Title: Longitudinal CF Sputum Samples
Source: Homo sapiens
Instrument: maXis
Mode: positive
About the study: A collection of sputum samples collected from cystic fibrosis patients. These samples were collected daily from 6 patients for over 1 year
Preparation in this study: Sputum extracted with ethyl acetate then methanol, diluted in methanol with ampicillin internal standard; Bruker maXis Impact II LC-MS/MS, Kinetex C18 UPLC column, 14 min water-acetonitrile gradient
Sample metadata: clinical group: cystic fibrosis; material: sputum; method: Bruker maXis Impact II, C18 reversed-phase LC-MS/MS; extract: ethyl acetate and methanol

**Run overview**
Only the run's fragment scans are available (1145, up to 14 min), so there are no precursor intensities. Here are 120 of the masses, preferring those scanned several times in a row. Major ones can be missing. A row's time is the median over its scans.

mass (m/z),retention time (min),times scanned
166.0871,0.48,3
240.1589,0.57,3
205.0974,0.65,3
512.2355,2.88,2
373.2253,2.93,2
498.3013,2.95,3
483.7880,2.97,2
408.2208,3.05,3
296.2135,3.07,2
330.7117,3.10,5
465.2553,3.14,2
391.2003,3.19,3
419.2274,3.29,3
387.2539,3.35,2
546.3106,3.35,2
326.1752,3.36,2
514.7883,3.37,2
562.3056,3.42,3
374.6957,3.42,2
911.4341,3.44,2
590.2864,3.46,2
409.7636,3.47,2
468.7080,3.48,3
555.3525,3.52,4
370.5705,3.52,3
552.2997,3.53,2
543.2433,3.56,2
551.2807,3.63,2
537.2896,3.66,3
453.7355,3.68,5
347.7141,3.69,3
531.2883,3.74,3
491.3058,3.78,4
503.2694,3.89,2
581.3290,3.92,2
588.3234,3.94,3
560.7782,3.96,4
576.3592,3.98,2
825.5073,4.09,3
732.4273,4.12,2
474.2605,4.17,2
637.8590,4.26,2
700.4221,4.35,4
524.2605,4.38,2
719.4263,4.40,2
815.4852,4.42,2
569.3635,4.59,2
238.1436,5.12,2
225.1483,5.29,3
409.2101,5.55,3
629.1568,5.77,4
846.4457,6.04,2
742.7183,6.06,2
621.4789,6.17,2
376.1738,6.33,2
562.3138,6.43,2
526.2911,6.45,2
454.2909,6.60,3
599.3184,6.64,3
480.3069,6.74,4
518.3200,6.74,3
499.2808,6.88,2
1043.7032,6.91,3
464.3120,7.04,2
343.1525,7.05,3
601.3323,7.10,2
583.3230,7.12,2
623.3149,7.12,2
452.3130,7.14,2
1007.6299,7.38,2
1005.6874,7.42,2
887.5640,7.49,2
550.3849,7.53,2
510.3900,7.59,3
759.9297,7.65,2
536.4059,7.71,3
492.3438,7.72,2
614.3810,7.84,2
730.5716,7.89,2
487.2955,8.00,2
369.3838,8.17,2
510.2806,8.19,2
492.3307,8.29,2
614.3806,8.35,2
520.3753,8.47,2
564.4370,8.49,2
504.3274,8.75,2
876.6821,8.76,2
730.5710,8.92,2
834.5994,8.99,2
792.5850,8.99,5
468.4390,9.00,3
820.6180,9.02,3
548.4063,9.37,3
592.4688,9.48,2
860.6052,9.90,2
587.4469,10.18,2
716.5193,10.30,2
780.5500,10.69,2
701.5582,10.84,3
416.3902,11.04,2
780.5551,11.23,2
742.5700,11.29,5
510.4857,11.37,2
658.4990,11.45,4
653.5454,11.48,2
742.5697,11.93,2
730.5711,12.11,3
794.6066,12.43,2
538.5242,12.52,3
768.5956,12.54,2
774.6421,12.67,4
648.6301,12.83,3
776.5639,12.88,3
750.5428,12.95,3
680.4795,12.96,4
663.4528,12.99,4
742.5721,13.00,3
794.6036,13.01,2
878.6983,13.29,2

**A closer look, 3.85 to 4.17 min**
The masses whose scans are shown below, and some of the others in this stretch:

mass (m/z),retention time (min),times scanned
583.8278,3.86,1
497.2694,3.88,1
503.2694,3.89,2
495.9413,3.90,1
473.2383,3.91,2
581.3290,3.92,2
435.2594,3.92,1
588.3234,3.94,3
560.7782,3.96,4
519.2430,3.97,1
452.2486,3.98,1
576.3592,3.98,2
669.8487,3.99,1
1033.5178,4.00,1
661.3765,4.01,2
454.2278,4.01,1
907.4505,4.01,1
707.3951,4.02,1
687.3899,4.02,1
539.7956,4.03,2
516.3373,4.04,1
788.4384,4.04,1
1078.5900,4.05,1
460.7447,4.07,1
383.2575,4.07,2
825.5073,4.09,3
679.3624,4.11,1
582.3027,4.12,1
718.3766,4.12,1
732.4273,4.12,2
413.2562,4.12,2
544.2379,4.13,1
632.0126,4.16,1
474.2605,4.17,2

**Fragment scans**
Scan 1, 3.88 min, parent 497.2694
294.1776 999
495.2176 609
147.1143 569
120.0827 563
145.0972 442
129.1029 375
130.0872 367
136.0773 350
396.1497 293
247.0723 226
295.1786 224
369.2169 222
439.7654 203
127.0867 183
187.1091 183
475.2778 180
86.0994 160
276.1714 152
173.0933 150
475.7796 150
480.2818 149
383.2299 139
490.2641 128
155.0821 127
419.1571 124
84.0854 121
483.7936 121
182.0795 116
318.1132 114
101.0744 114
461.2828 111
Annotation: Small ions: 130.0872 C6H12NO2+, 129.1029 C6H13N2O+.

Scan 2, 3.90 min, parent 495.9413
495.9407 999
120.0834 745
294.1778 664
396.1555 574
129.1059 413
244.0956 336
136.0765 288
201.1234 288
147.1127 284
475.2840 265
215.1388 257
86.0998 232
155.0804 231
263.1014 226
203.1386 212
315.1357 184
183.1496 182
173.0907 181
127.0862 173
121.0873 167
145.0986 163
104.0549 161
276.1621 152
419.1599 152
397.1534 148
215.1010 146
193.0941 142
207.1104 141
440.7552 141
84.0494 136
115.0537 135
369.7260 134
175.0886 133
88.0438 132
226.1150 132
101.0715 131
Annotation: Small ions: 136.0765 C8H10NO+, 115.0537 C9H7+, 101.0715 C4H9N2O+. Often a marker: 136.0765 (tyrosine immonium); isomers are possible.

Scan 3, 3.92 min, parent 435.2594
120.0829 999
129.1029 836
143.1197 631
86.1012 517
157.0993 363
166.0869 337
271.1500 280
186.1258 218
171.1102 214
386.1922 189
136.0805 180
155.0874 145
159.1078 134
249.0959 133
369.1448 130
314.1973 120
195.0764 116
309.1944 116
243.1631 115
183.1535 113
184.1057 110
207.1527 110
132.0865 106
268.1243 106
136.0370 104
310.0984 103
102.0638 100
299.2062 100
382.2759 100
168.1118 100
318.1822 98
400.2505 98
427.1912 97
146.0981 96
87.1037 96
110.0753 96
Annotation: Ion formula probably C22H35N4O5+. A better scan would help confirm this. Some main peaks are unassigned, so the spectrum may be mixed.

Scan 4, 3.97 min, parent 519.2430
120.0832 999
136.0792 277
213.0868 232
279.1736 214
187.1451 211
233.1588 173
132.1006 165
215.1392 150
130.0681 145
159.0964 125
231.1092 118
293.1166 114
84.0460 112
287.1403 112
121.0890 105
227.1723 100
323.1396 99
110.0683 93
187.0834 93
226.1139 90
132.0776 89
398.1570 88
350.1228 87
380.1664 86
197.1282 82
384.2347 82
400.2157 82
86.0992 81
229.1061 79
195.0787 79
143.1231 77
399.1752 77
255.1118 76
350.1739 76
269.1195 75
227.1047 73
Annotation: Ion formula probably C25H35N4O8+.

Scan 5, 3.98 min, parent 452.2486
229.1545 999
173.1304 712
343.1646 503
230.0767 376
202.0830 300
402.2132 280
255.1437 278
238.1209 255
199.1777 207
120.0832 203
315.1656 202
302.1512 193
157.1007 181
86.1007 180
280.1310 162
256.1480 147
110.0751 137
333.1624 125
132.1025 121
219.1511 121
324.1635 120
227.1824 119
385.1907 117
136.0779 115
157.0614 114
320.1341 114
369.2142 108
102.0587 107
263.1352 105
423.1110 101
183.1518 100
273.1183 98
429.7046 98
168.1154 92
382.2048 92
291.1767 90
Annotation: Ion formula probably C20H38NO10+. The call may need more than this one scan. Some main peaks are unassigned, so the spectrum may be mixed.

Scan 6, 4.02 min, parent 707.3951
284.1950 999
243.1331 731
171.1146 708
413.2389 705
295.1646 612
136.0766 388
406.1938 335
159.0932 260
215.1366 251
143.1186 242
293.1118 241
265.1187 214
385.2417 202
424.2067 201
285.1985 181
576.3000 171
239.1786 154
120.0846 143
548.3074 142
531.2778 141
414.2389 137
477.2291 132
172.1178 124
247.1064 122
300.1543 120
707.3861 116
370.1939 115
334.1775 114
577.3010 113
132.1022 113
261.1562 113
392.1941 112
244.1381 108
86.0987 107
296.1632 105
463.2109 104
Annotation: Tentatively CC(C)CC(N)C(=O)NC(C(=O)NC(CCC(=O)O)C(=O)NC(C)C(=O)NC(CC(C)C)C(=O)NC(Cc1ccc(O)cc1)C(=O)O)C(C)C or a related isomer (C34H54N6O10, [M+H]+). (p = 0.51).
Fragment ions: 132.1022 C6H14NO2+ | 136.0766 C8H10NO+ | 143.1186 C7H15N2O+ | 239.1786 C18H23+ | 247.1064 C13H15N2O3+ | 261.1562 C10H21N4O4+ | 284.1950 C14H26N3O3+ | 296.1632 C19H22NO2+ | 300.1543 C13H22N3O5+ | 392.1941 C18H26N5O5+ | 414.2389 C23H32N3O4+ | 424.2067 C20H30N3O7+ | 463.2109 C17H31N6O9+ | 477.2291 C18H33N6O9+ | 576.3000 C28H42N5O8+

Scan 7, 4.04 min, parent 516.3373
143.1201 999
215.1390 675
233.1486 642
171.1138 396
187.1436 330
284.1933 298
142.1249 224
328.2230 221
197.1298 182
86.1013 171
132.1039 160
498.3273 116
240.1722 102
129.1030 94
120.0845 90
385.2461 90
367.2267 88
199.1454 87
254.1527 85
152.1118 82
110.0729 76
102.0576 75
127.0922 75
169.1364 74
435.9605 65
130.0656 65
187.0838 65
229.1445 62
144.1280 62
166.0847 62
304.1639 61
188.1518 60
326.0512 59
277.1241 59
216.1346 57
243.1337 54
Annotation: Ion C24H46N5O7+, likely [M+H]+ of C24H45N5O7; structure open. (p = 0.95). Likely class: Carboxylic acids and derivatives.
Fragment ions: 129.1030 C6H13N2O+ | 130.0656 C9H8N+ | 187.1436 C9H19N2O2+ | 215.1390 C10H19N2O3+ | 216.1346 C9H18N3O3+ | 233.1486 C10H21N2O4+ | 240.1722 C17H22N+ | 243.1337 C11H19N2O4+ | 254.1527 C17H20NO+ | 284.1933 C9H26N5O5+ | 328.2230 C16H30N3O4+ | 498.3273 C24H44N5O6+ loss of H2O

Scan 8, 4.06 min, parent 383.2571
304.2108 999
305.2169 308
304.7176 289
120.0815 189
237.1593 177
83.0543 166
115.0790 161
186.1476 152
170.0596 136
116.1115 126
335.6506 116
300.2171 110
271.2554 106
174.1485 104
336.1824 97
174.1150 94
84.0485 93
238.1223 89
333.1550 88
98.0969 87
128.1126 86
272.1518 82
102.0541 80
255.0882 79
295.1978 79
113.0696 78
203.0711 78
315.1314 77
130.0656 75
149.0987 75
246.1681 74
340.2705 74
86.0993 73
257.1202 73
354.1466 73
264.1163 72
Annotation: Small ions: 130.0656 C9H8N+, 120.0815 C8H10N+, 102.0541 C4H8NO2+, 98.0969 C6H12N+. Often a marker: 120.0815 (phenylalanine immonium); isomers are possible.

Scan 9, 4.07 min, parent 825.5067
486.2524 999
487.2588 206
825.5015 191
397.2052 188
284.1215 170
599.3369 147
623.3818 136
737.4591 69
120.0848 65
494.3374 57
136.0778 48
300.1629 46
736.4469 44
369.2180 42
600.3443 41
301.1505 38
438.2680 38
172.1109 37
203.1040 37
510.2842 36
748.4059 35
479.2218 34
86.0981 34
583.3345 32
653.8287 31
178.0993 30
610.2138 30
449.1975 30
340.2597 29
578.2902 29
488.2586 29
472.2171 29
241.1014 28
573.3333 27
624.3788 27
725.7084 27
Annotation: Ion formula probably C39H69N8O11+. (p = 0.76).
Fragment ions: 494.3374 C30H44N3O3+ | 600.3443 C29H50N3O10+ | 736.4469 C37H62N5O10+ loss of C2H7N3O | 737.4591 C35H61N8O9+ loss of C4H8O2 | 825.5015 C39H69N8O11+ (precursor)

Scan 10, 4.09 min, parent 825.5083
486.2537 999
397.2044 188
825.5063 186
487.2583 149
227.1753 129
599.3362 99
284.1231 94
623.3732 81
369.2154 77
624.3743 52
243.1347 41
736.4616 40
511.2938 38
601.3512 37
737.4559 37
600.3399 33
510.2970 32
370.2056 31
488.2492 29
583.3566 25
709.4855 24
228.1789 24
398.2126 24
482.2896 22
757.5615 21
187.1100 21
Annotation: Ion formula probably C39H69N8O11+. (p = 0.76).
Fragment ions: 227.1753 C12H23N2O2+ | 736.4616 C36H62N7O9+ loss of C3H7NO2 | 825.5063 C39H69N8O11+ (precursor)

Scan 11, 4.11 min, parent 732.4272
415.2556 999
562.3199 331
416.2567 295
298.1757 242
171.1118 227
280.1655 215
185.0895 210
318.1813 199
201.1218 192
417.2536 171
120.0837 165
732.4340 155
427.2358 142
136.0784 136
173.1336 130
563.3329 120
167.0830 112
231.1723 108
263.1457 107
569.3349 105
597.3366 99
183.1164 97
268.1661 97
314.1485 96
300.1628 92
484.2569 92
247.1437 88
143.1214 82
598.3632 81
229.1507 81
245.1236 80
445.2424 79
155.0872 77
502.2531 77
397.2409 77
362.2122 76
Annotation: Ion C36H58N7O9+, likely [M+H]+ of C36H57N7O9; structure open. A better scan would help confirm this. (p = 0.86).
Fragment ions: 171.1118 C8H15N2O2+ | 183.1164 C14H15+ | 201.1218 C9H17N2O3+ | 245.1236 C9H17N4O4+ | 247.1437 C14H19N2O2+ | 263.1457 C8H19N6O4+ | 280.1655 C14H22N3O3+ | 314.1485 C17H20N3O3+ | 318.1813 C17H24N3O3+ | 484.2569 C25H34N5O5+ | 732.4340 C36H58N7O9+ (precursor)

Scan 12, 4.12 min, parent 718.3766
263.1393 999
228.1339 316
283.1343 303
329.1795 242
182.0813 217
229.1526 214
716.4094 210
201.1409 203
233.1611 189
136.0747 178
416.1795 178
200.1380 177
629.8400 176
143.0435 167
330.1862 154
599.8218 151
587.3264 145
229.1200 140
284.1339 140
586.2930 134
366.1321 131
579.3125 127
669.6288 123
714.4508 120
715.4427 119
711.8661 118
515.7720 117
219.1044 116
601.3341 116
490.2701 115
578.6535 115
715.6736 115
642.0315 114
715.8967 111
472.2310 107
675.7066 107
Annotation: Ion C34H52N7O10+, likely [M+H]+ of C34H51N7O10; structure open. A better scan would help confirm this. (p = 0.70).
Fragment ions: 136.0747 C8H10NO+ | 182.0813 C9H12NO3+ | 200.1380 C9H18N3O2+ | 228.1339 C10H18N3O3+ | 233.1611 C9H21N4O3+ | 263.1393 C14H19N2O3+ | 490.2701 C29H36N3O4+ | 601.3341 C30H45N6O7+

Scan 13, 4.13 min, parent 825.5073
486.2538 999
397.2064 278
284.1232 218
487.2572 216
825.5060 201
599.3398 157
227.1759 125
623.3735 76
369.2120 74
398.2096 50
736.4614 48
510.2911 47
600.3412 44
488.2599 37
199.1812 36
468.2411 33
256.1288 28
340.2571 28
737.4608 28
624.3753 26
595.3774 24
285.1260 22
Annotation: Ion formula probably C39H69N8O11+. (p = 0.76).
Fragment ions: 227.1759 C12H23N2O2+ | 736.4614 C36H62N7O9+ loss of C3H7NO2 | 825.5060 C39H69N8O11+ (precursor)

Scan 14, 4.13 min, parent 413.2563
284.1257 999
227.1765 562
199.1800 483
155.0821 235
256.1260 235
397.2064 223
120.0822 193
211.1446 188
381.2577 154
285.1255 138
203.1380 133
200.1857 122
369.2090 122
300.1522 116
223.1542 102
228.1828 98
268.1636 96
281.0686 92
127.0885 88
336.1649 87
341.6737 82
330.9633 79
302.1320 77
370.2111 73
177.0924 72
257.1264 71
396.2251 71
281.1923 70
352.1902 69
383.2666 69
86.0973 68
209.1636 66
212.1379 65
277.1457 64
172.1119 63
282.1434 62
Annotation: Small ions: 172.1119 C12H14N+, 86.0973 C5H12N+.

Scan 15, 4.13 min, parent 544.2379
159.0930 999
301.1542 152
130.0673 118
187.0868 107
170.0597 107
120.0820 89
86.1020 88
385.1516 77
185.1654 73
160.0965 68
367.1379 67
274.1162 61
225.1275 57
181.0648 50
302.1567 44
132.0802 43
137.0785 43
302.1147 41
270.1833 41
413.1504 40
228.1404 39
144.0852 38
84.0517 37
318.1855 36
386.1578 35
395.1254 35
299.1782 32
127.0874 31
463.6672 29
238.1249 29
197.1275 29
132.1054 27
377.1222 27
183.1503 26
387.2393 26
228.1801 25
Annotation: Ion C26H34N5O8+, likely [M+H]+ of C26H33N5O8; structure open.

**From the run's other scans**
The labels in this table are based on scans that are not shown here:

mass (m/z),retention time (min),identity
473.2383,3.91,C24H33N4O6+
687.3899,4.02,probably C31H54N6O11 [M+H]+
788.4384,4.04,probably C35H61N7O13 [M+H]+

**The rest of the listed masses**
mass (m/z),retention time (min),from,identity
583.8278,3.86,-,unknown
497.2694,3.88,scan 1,unknown
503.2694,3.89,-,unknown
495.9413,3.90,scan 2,unknown
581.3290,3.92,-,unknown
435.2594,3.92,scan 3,tentatively C22H35N4O5+ (the spectrum may be mixed)
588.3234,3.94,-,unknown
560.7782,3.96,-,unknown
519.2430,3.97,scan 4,tentatively C25H35N4O8+
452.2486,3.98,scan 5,tentatively C20H38NO10+ (the spectrum may be mixed)
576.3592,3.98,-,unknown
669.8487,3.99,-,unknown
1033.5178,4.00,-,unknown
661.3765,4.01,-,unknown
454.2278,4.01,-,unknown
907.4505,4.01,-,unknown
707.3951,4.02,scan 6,"tentatively CC(C)CC(N)C(=O)NC(C(=O)NC(CCC(=O)O)C(=O)NC(C)C(=O)NC(CC(C)C)C(=O)NC(Cc1ccc(O)cc1)C(=O)O)C(C)C or an isomer, C34H54N6O10 [M+H]+"
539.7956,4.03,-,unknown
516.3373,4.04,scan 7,probably C24H45N5O7 [M+H]+
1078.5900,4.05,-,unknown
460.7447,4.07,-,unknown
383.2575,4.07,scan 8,unknown
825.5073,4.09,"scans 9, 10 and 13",tentatively C39H69N8O11+
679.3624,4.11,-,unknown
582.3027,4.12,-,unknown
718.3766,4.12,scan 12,probably C34H51N7O10 [M+H]+
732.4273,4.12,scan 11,probably C36H57N7O9 [M+H]+
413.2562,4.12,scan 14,unknown
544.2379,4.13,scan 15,probably C26H33N5O8 [M+H]+
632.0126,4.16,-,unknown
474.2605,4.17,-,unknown